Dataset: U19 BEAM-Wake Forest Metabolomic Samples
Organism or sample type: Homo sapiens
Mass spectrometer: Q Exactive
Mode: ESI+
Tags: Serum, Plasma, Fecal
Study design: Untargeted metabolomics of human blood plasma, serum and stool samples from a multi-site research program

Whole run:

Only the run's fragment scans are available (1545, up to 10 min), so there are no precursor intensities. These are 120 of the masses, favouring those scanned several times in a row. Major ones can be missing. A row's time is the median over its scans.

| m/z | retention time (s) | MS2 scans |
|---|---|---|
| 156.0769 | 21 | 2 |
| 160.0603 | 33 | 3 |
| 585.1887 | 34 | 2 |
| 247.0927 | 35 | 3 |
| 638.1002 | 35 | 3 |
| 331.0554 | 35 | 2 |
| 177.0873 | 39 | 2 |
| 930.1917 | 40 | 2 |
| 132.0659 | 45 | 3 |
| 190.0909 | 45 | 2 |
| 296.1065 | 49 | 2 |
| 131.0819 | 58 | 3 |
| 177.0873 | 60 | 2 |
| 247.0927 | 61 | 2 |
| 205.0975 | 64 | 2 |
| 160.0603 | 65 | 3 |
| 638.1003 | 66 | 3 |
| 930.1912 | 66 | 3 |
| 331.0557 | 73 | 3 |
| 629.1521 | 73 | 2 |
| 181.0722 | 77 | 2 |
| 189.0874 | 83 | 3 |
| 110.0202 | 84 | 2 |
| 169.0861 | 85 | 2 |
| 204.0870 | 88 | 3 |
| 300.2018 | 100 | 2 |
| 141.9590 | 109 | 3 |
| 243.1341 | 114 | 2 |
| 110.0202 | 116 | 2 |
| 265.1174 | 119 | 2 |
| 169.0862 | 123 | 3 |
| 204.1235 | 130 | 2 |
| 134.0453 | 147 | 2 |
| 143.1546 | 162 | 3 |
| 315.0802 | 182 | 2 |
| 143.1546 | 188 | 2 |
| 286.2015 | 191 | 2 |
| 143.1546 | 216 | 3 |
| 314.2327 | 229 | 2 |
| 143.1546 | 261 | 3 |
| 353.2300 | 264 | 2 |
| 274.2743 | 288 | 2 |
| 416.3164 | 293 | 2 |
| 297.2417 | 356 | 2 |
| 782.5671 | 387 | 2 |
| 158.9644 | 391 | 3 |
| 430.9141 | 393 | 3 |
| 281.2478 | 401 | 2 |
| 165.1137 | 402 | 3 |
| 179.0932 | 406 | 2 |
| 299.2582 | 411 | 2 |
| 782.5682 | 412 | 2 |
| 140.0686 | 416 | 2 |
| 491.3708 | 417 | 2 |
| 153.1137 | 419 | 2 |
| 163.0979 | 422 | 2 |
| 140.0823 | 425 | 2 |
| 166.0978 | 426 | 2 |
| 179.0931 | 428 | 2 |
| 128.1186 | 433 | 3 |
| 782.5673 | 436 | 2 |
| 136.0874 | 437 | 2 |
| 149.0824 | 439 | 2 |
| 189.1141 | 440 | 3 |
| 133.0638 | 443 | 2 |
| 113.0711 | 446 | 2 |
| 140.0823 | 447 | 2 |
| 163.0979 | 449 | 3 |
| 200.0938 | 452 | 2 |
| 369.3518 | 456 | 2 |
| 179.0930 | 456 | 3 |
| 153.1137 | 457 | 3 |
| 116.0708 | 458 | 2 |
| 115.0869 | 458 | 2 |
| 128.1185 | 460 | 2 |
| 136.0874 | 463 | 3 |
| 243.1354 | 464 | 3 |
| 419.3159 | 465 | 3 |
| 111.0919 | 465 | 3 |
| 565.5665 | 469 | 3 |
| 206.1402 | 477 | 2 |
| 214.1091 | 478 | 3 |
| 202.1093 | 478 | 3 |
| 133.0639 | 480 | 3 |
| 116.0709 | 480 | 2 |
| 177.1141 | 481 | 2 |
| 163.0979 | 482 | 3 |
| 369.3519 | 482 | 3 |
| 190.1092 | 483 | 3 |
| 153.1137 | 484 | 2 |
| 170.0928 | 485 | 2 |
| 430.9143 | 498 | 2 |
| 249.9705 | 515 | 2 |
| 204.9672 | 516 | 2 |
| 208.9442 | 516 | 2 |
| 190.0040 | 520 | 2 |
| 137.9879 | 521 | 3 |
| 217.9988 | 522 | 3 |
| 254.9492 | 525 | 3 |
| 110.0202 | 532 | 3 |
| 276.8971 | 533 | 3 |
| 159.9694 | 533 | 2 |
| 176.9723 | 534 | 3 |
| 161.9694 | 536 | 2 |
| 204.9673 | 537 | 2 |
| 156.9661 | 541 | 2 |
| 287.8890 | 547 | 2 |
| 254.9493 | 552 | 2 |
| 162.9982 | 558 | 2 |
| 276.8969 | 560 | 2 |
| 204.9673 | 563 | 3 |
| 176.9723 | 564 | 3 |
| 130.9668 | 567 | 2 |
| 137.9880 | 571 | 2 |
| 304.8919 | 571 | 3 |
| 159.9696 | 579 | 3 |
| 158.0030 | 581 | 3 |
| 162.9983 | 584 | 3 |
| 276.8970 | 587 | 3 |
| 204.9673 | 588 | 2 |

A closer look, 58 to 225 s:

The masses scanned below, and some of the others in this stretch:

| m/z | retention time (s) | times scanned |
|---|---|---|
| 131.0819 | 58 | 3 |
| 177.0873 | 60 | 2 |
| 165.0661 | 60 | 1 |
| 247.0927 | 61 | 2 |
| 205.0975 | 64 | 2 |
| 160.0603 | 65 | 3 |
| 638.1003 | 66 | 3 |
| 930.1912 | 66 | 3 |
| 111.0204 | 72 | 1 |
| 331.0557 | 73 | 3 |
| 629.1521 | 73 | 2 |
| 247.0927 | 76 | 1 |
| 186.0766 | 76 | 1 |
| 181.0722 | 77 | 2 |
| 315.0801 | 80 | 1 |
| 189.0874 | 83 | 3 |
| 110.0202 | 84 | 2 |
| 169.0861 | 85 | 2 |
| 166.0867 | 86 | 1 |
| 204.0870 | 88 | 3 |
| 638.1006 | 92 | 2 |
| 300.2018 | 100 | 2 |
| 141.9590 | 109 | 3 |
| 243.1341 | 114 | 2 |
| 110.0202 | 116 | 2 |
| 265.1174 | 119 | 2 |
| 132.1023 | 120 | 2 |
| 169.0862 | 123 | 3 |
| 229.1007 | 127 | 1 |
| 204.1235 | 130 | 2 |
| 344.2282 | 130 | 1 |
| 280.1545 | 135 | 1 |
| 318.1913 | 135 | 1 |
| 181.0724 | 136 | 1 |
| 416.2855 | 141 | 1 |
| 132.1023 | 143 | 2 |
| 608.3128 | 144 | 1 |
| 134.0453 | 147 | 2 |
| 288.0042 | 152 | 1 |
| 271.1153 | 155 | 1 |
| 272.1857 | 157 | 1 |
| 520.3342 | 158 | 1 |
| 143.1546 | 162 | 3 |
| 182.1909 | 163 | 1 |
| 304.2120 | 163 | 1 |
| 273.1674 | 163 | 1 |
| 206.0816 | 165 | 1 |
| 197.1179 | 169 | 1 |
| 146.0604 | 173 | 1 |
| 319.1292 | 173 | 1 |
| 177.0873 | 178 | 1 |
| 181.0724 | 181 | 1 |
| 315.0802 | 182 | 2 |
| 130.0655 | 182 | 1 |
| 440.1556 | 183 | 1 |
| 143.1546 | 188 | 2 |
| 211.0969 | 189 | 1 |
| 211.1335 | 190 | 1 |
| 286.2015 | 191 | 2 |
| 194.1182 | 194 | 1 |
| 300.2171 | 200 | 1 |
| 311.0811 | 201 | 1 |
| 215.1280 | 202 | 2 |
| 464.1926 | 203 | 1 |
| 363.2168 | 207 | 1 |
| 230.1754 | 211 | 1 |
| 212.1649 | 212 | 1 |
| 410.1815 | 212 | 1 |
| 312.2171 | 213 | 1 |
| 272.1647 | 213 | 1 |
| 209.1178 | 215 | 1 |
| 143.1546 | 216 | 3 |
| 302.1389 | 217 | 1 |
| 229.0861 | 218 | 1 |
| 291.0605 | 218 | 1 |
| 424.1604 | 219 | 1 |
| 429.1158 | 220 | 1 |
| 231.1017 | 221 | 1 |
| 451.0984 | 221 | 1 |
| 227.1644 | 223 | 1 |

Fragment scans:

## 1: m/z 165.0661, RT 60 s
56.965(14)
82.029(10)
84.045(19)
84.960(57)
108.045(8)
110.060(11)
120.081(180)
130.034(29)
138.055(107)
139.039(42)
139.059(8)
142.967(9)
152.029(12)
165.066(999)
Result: Best ion formula, uncertain: C8H9N2O2+.

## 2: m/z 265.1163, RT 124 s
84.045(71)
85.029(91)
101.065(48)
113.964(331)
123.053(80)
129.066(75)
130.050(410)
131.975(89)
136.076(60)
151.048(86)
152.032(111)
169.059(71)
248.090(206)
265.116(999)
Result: Best ion formula, uncertain: C11H18N2NaO4+. Likely class: Carboxylic acids and derivatives.
Assigned peaks:
84.045 = C4H6NO+
85.029 = C4H5O2+
123.053 = C4H8N2NaO+
129.066 = C5H9N2O2+
130.050 = C5H8NO3+
136.076 = C8H10NO+
151.048 = C5H8N2NaO2+
152.032 = C5H7NNaO3+
169.059 = C5H10N2NaO3+
248.090 = C11H15NNaO4+
265.116 = C11H18N2NaO4+ (precursor)

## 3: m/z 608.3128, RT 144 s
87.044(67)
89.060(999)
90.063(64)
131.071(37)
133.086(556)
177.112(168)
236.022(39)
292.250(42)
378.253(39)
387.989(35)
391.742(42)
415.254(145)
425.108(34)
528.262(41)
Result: C24H50NO16+; most likely C24H46O16 as [M+NH4]+. No structure assigned. Likely class: Organooxygen compounds.
Assigned peaks:
87.044 = C4H7O2+
89.060 = C4H9O2+
133.086 = C6H13O3+
177.112 = C8H17O4+
292.250 = C15H34NO4+
415.254 = C18H39O10+
Candidates for C24H46O16 [M+NH4]+, with the chance of each:
O=C(O)C1OC(OCCOCCOCCOCCOCCOCCOCCOCCOCCO)C(O)C(O)C1O (in silico): 12%
something else: 88%

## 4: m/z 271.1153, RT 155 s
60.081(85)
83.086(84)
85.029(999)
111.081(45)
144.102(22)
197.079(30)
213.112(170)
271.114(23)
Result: C11H20NaO6+; most likely C11H20O6 as [M+Na]+. No structure assigned. This ion alone may not settle the call.
Assigned peaks:
83.086 = C6H11+
85.029 = C4H5O2+
111.081 = C7H11O+
213.112 = C11H17O4+
271.114 = C11H20NaO6+ (precursor)

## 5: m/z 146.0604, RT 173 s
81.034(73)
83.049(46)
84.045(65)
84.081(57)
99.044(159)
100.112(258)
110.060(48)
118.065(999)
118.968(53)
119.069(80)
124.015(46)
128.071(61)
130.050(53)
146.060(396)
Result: The ion is C9H8NO+. Likely class: Indoles and derivatives.
Assigned peaks:
81.034 = C5H5O+
118.065 = C8H8N+
146.060 = C9H8NO+ (precursor)

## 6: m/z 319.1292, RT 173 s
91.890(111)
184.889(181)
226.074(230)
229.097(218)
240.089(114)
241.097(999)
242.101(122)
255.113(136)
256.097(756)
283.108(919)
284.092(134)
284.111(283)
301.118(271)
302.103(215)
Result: C16H19N2O5+; most likely C16H18N2O5 as [M+H]+. No structure assigned.
Assigned peaks:
226.074 = C13H10N2O2+•
229.097 = C13H13N2O2+
240.089 = C14H12N2O2+•
241.097 = C14H13N2O2+
255.113 = C15H15N2O2+
256.097 = C15H14NO3+
283.108 = C16H15N2O3+
284.092 = C16H14NO4+
301.118 = C16H17N2O4+
302.103 = C16H16NO5+
Candidates for C16H18N2O5 [M+H]+, with the chance of each:
C=CC1=C(C)C(=O)NC1(O)C=C1NC(=O)C(CCC(=O)O)=C1C: 19%
C=CC1=C(C)C(=O)NC1=CC1(O)NC(=O)C(CCC(=O)O)=C1C: 8%
C=CC1=C(C)C(O)(C=C2NC(=O)C(CCC(=O)O)=C2C)NC1=O: 6%
something else: 67%

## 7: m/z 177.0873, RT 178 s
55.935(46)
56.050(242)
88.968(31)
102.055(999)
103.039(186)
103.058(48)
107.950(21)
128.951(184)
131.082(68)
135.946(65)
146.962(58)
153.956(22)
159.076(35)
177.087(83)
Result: C6H13N2O4+; most likely C6H12N2O4 as [M+H]+. No structure assigned. Likely class: Carboxylic acids and derivatives.
Assigned peaks:
56.050 = C3H6N+
102.055 = C4H8NO2+
103.039 = C4H7O3+
131.082 = C5H11N2O2+
177.087 = C6H13N2O4+ (precursor)
Candidates for C6H12N2O4 [M+H]+, with the chance of each:
Ethylenediaminediacetic acid, O=C(O)CNCCNCC(=O)O: 51%
2-amino-4-(2-aminoacetyl)oxybutanoic acid, NCC(=O)OCCC(N)C(=O)O: 6%
something else: 43%

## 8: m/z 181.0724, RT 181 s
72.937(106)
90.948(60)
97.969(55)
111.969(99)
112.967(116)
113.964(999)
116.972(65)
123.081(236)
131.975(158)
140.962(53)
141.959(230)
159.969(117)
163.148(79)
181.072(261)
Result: Best ion formula, uncertain: C7H9N4O2+. Some main peaks are unassigned, so the spectrum may be mixed.

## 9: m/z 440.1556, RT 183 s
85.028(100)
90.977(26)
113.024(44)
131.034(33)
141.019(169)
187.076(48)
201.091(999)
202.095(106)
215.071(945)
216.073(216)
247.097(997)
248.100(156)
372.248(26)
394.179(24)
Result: C20H26NO10+; most likely C20H22O10 as [M+NH4]+. No structure assigned.
Assigned peaks:
85.028 = C4H5O2+
113.024 = C5H5O3+
141.019 = C6H5O4+
187.076 = C12H11O2+
201.091 = C13H13O2+
215.071 = C13H11O3+
247.097 = C14H15O4+

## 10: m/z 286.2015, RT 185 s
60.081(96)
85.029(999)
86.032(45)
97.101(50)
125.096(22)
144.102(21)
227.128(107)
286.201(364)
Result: The ion is C15H28NO4+. Likely class: Fatty Acyls.
Assigned peaks:
60.081 = C3H10N+
85.029 = C4H5O2+
97.101 = C7H13+
227.128 = C12H19O4+
286.201 = C15H28NO4+ (precursor)

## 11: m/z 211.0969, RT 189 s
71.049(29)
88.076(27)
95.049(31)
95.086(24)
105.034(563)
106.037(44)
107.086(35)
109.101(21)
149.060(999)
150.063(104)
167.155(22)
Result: C11H15O4+; most likely C11H14O4 as [M+H]+. No structure assigned. Likely class: Benzene and substituted derivatives.
Assigned peaks:
105.034 = C7H5O+
149.060 = C9H9O2+
Candidates for C11H14O4 [M+H]+, with the chance of each:
2-(2-Hydroxyethoxy)ethyl benzoate, O=C(OCCOCCO)c1ccccc1: 60%
something else: 40%

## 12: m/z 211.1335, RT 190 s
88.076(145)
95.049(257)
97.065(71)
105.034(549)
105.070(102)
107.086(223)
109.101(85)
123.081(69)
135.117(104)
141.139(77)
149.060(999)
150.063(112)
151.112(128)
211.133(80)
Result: C12H19O3+; most likely C12H18O3 as [M+H]+. No structure assigned.
Assigned peaks:
95.049 = C6H7O+
97.065 = C6H9O+
105.034 = C7H5O+
105.070 = C8H9+
107.086 = C8H11+
109.101 = C8H13+
123.081 = C8H11O+
135.117 = C10H15+
149.060 = C9H9O2+
151.112 = C10H15O+
211.133 = C12H19O3+ (precursor)

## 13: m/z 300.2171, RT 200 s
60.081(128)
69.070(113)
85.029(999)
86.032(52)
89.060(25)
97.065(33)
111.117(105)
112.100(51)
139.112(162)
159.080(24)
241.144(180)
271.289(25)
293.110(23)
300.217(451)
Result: Fragments are those of a acylcarnitine. Mass fits CAR 9:1, C16H29NO4, as [M+H]+.
Assigned peaks:
60.081 = C3H10N+
69.070 = C5H9+
85.029 = C4H5O2+
111.117 = C8H15+
139.112 = C9H15O+
241.144 = C13H21O4+
300.217 = C16H30NO4+ (precursor)

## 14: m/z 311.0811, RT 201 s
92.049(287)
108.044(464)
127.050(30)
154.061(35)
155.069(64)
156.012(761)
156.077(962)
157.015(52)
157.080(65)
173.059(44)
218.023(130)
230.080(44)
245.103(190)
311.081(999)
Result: [M+H]+, C12H14N4O4S, COc1cc(NS(=O)(=O)c2ccc(N)cc2)nc(OC)n1, Sulfadimethoxine [level 2] Ambiguous: Sulfadoxine (COc1ncnc(NS(=O)(=O)c2ccc(N)cc2)c1OC) fits too. Class: Benzenoids > Benzene and substituted derivatives.
Assigned peaks:
92.049 = C6H6N+
108.044 = C6H6NO+
127.050 = C5H7N2O2+
154.061 = C6H8N3O2+
156.012 = C6H6NO2S+
156.077 = C6H10N3O2+
218.023 = C6H8N3O4S+
245.103 = C12H13N4O2+
311.081 = C12H15N4O4S+ (precursor)

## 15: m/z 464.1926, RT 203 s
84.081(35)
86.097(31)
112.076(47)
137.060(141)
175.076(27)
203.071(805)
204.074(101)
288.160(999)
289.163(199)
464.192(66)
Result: C23H30NO9+; most likely C23H29NO9 as [M+H]+. No structure assigned. Likely class: Organooxygen compounds.
Assigned peaks:
112.076 = C6H10NO+
137.060 = C8H9O2+
203.071 = C12H11O3+
288.160 = C17H22NO3+
464.192 = C23H30NO9+ (precursor)
Candidates for C23H29NO9 [M+H]+, with the chance of each:
COc1cc(C=CC=CC(=O)N2CCCCC2)ccc1OC1OC(C(=O)O)C(O)C(O)C1O (in silico): 21%
COc1ccc(C=CC=CC(=O)N2CCCCC2)cc1OC1OC(C(=O)O)C(O)C(O)C1O (in silico): 3%
something else: 76%

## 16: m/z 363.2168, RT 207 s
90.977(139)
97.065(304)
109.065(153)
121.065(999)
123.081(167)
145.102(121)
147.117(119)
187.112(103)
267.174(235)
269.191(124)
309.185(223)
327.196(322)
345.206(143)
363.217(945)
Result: Level 2: Hydrocortisone | C21H30O5 | [M+H]+ | C12CCC3=CC(=O)CCC3(C)C1C(O)CC1(C)C2CCC1(O)C(=O)CO. (Steroids and steroid derivatives).
Assigned peaks:
97.065 = C6H9O+
109.065 = C7H9O+
121.065 = C8H9O+
123.081 = C8H11O+
145.102 = C11H13+
147.117 = C11H15+
187.112 = C13H15O+
267.174 = C19H23O+
269.191 = C19H25O+
309.185 = C21H25O2+
327.196 = C21H27O3+
345.206 = C21H29O4+
363.217 = C21H31O5+ (precursor)

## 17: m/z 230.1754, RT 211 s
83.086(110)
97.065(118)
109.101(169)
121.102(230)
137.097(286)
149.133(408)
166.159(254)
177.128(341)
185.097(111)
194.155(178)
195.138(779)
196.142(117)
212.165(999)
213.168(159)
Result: The ion is C12H24NO3+.
Assigned peaks:
83.086 = C6H11+
97.065 = C6H9O+
109.101 = C8H13+
121.102 = C9H13+
137.097 = C9H13O+
149.133 = C11H17+
166.159 = C11H20N+
177.128 = C12H17O+
194.155 = C12H20NO+
195.138 = C12H19O2+
212.165 = C12H22NO2+

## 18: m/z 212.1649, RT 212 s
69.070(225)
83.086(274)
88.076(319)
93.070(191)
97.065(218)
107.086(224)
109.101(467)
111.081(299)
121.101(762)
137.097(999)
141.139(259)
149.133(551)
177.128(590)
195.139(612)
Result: The ion is C12H22NO2+.
Assigned peaks:
69.070 = C5H9+
83.086 = C6H11+
93.070 = C7H9+
97.065 = C6H9O+
107.086 = C8H11+
109.101 = C8H13+
111.081 = C7H11O+
121.101 = C9H13+
137.097 = C9H13O+
149.133 = C11H17+
177.128 = C12H17O+
195.139 = C12H19O2+

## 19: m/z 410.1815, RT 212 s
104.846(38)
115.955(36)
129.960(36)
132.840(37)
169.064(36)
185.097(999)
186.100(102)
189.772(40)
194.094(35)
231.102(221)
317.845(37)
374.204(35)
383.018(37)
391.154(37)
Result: Best ion formula, uncertain: C20H28NO8+.
Assigned peaks:
185.097 = C13H13O+
231.102 = C14H15O3+

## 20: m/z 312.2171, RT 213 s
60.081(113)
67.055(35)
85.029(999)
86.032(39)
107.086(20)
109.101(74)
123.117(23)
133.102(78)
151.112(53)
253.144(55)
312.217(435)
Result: [M+H]+ of CAR 10:2, C17H29NO4 (rule-based lipid annotation).
Assigned peaks:
60.081 = C3H10N+
85.029 = C4H5O2+
109.101 = C8H13+
133.102 = C10H13+
151.112 = C10H15O+
253.144 = C14H21O4+
312.217 = C17H30NO4+ (precursor)

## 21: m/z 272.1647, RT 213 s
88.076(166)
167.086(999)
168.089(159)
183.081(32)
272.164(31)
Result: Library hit: Diphenhydramine-N-oxide; C17H21NO2; [M+H]+; C[N+](C)([O-])CCOC(c1ccccc1)c1ccccc1. Stereochemistry is not determined.
Assigned peaks:
88.076 = C4H10NO+
167.086 = C13H11+
272.164 = C17H22NO2+ (precursor)

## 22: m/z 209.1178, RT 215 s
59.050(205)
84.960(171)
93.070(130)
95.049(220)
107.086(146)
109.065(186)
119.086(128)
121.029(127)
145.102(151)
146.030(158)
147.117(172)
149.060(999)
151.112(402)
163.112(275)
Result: C12H17O3+; most likely C12H16O3 as [M+H]+. No structure assigned.
Assigned peaks:
59.050 = C3H7O+
93.070 = C7H9+
95.049 = C6H7O+
107.086 = C8H11+
109.065 = C7H9O+
119.086 = C9H11+
121.029 = C7H5O2+
145.102 = C11H13+
147.117 = C11H15+
149.060 = C9H9O2+
151.112 = C10H15O+
163.112 = C11H15O+
Candidates for C12H16O3 [M+H]+, with the chance of each:
Acremine N, Cc1cc2c(cc1O)CC(C(C)(C)O)O2: 6%
nocapyrone G, CCc1ccc(C(C)=CC(C)O)oc1=O: 5%
something else: 89%

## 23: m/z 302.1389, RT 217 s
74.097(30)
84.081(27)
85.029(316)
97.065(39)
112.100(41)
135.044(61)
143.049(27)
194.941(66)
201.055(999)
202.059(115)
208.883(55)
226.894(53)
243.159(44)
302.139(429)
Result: The ion is C17H20NO4+. Likely class: Benzodioxoles.
Assigned peaks:
85.029 = C4H5O2+
135.044 = C8H7O2+
201.055 = C12H9O3+
302.139 = C17H20NO4+ (precursor)

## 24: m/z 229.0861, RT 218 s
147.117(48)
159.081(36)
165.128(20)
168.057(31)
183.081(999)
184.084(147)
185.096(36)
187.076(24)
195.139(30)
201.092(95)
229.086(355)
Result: The ion is C14H13O3+.
Assigned peaks:
183.081 = C13H11O+
201.092 = C13H13O2+
229.086 = C14H13O3+ (precursor)

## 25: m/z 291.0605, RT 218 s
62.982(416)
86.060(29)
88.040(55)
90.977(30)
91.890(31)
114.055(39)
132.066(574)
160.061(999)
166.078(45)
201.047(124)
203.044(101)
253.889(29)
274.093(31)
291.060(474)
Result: Small ions: 160.061 C6H10NO4+, 132.066 C5H10NO3+, 88.040 C3H6NO2+.

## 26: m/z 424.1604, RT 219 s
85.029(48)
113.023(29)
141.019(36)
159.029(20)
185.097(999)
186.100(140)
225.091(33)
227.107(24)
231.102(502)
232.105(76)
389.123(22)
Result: [M+NH4]+ of C20H22O9; a weak lead is Naproxen Glucuronide, COc1ccc2cc(C(C)C(=O)OC3OC(C(=O)O)C(O)C(O)C3O)ccc2c1 or something close to it. Likely class: Organooxygen compounds.
Assigned peaks:
85.029 = C4H5O2+
185.097 = C13H13O+
231.102 = C14H15O3+

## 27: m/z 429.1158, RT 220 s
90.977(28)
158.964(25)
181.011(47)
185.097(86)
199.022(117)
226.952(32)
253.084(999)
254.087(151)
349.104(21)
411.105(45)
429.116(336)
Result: Comes out with scan 26, and the two masses fit one molecule, C20H22O9, as [M+NH4]+ there and [M+Na]+ here. That would make the ion C20H22NaO9+.
Assigned peaks:
181.011 = C6H6NaO5+
185.097 = C13H13O+
199.022 = C6H8NaO6+
253.084 = C14H14NaO3+
411.105 = C20H20NaO8+
429.116 = C20H22NaO9+ (precursor)
Candidates for C20H22O9 [M+Na]+, with the chance of each:
Naproxen Glucuronide, COc1ccc2cc(C(C)C(=O)OC3OC(C(=O)O)C(O)C(O)C3O)ccc2c1: 45%
COc1ccc2cc(C(C)C(=O)OC3C(C(=O)O)OC(O)C(O)C3O)ccc2c1: 4%
something else: 51%

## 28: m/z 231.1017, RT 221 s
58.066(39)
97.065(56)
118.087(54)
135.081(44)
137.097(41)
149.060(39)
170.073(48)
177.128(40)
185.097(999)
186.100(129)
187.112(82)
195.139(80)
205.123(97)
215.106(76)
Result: C14H15O3+; most likely C14H14O3 as [M+H]+. No structure assigned.
Assigned peaks:
97.065 = C6H9O+
135.081 = C9H11O+
185.097 = C13H13O+
187.112 = C13H15O+

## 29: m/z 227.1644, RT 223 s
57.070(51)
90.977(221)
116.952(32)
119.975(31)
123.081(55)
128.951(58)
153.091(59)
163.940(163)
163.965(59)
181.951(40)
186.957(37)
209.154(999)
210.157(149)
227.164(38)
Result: C13H23O3+; most likely C13H22O3 as [M+H]+. No structure assigned.
Assigned peaks:
57.070 = C4H9+
123.081 = C8H11O+
153.091 = C9H13O2+
209.154 = C13H21O2+
227.164 = C13H23O3+ (precursor)

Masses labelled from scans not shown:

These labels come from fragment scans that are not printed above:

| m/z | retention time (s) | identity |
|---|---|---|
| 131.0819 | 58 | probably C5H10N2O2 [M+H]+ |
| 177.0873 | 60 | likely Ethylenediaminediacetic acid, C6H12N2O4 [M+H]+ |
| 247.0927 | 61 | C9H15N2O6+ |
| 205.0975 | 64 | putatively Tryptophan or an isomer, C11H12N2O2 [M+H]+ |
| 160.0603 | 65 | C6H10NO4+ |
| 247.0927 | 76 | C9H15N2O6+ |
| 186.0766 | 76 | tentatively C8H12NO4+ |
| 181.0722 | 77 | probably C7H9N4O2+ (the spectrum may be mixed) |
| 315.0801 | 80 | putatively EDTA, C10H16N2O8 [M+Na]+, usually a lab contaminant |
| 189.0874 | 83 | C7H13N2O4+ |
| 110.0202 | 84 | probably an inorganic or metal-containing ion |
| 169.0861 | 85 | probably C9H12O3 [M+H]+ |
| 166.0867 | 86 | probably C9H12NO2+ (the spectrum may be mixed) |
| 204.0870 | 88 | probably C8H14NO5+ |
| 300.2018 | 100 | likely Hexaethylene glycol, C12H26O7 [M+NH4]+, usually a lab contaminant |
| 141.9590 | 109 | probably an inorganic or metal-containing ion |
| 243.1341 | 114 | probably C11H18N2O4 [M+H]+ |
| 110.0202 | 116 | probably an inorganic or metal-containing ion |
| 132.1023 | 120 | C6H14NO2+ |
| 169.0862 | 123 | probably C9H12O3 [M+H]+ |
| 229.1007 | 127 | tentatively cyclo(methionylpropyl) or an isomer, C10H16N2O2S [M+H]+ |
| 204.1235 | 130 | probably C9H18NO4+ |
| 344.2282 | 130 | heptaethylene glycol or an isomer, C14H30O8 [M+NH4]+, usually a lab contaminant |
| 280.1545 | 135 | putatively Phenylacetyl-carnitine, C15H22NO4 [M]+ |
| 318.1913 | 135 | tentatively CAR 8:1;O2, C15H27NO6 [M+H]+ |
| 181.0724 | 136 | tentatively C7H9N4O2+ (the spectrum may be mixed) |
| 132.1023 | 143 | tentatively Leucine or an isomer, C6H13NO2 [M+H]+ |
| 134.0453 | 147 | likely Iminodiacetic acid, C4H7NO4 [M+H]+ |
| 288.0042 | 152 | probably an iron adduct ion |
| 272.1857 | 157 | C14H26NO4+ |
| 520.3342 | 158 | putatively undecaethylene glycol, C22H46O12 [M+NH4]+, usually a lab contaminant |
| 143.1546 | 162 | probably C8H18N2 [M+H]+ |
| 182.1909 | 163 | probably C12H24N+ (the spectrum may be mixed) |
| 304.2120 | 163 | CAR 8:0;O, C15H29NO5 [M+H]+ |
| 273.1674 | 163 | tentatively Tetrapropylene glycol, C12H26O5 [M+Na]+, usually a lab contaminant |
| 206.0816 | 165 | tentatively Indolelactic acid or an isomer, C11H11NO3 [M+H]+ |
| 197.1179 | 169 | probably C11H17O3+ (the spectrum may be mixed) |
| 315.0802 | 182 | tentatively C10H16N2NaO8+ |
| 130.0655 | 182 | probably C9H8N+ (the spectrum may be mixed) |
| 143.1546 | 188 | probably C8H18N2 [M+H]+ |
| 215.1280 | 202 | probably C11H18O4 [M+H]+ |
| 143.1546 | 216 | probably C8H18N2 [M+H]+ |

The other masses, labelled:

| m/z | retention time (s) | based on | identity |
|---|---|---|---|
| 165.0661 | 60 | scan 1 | tentatively C8H9N2O2+ |
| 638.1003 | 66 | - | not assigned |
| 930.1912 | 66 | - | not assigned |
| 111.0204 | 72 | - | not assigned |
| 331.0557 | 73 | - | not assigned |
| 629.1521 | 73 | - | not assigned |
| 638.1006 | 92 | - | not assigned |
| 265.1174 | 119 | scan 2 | tentatively C11H18N2NaO4+ |
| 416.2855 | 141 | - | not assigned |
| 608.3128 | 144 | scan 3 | probably C24H46O16 [M+NH4]+ |
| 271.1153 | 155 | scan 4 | probably C11H20O6 [M+Na]+ |
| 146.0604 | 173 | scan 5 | C9H8NO+ |
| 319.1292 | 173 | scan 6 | probably C16H18N2O5 [M+H]+ |
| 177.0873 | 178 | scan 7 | probably C6H12N2O4 [M+H]+ |
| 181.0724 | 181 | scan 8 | tentatively C7H9N4O2+ (the spectrum may be mixed) |
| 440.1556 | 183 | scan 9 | probably C20H22O10 [M+NH4]+ |
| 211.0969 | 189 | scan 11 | probably C11H14O4 [M+H]+ |
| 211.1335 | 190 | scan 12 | probably C12H18O3 [M+H]+ |
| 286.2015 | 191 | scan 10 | C15H28NO4+ |
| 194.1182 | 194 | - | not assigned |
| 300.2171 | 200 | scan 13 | CAR 9:1, C16H29NO4 [M+H]+ |
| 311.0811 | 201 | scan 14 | putatively Sulfadimethoxine or an isomer, C12H14N4O4S [M+H]+, often an added standard |
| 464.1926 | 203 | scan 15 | probably C23H29NO9 [M+H]+ |
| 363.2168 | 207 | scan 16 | putatively Hydrocortisone, C21H30O5 [M+H]+ |
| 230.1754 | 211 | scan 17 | C12H24NO3+ |
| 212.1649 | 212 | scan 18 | C12H22NO2+ |
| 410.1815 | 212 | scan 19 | tentatively C20H28NO8+ |
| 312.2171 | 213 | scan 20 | CAR 10:2, C17H29NO4 [M+H]+ |
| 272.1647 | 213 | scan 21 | putatively Diphenhydramine-N-oxide, C17H21NO2 [M+H]+ |
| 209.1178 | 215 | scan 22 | probably C12H16O3 [M+H]+ |
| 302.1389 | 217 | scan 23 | C17H20NO4+ |
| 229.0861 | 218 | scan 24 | C14H13O3+ |
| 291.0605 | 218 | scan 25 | not assigned |
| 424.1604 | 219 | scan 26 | tentatively Naproxen Glucuronide or an isomer, C20H22O9 [M+NH4]+ |
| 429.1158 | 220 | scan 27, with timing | probably [M+Na]+ of the molecule that gives 424.1604 (tentatively Naproxen Glucuronide or an isomer) |
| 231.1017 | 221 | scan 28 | probably C14H14O3 [M+H]+ |
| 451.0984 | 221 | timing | probably [M+2Na-H]+ of the molecule that gives 424.1604 (tentatively Naproxen Glucuronide or an isomer) |
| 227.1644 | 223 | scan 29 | probably C13H22O3 [M+H]+ |

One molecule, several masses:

- At 219 s, 3 masses probably come from one molecule, tentatively Naproxen Glucuronide or an isomer (C20H22O9): 424.1604 [M+NH4]+, 429.1158 [M+Na]+ and 451.0984 [M+2Na-H]+.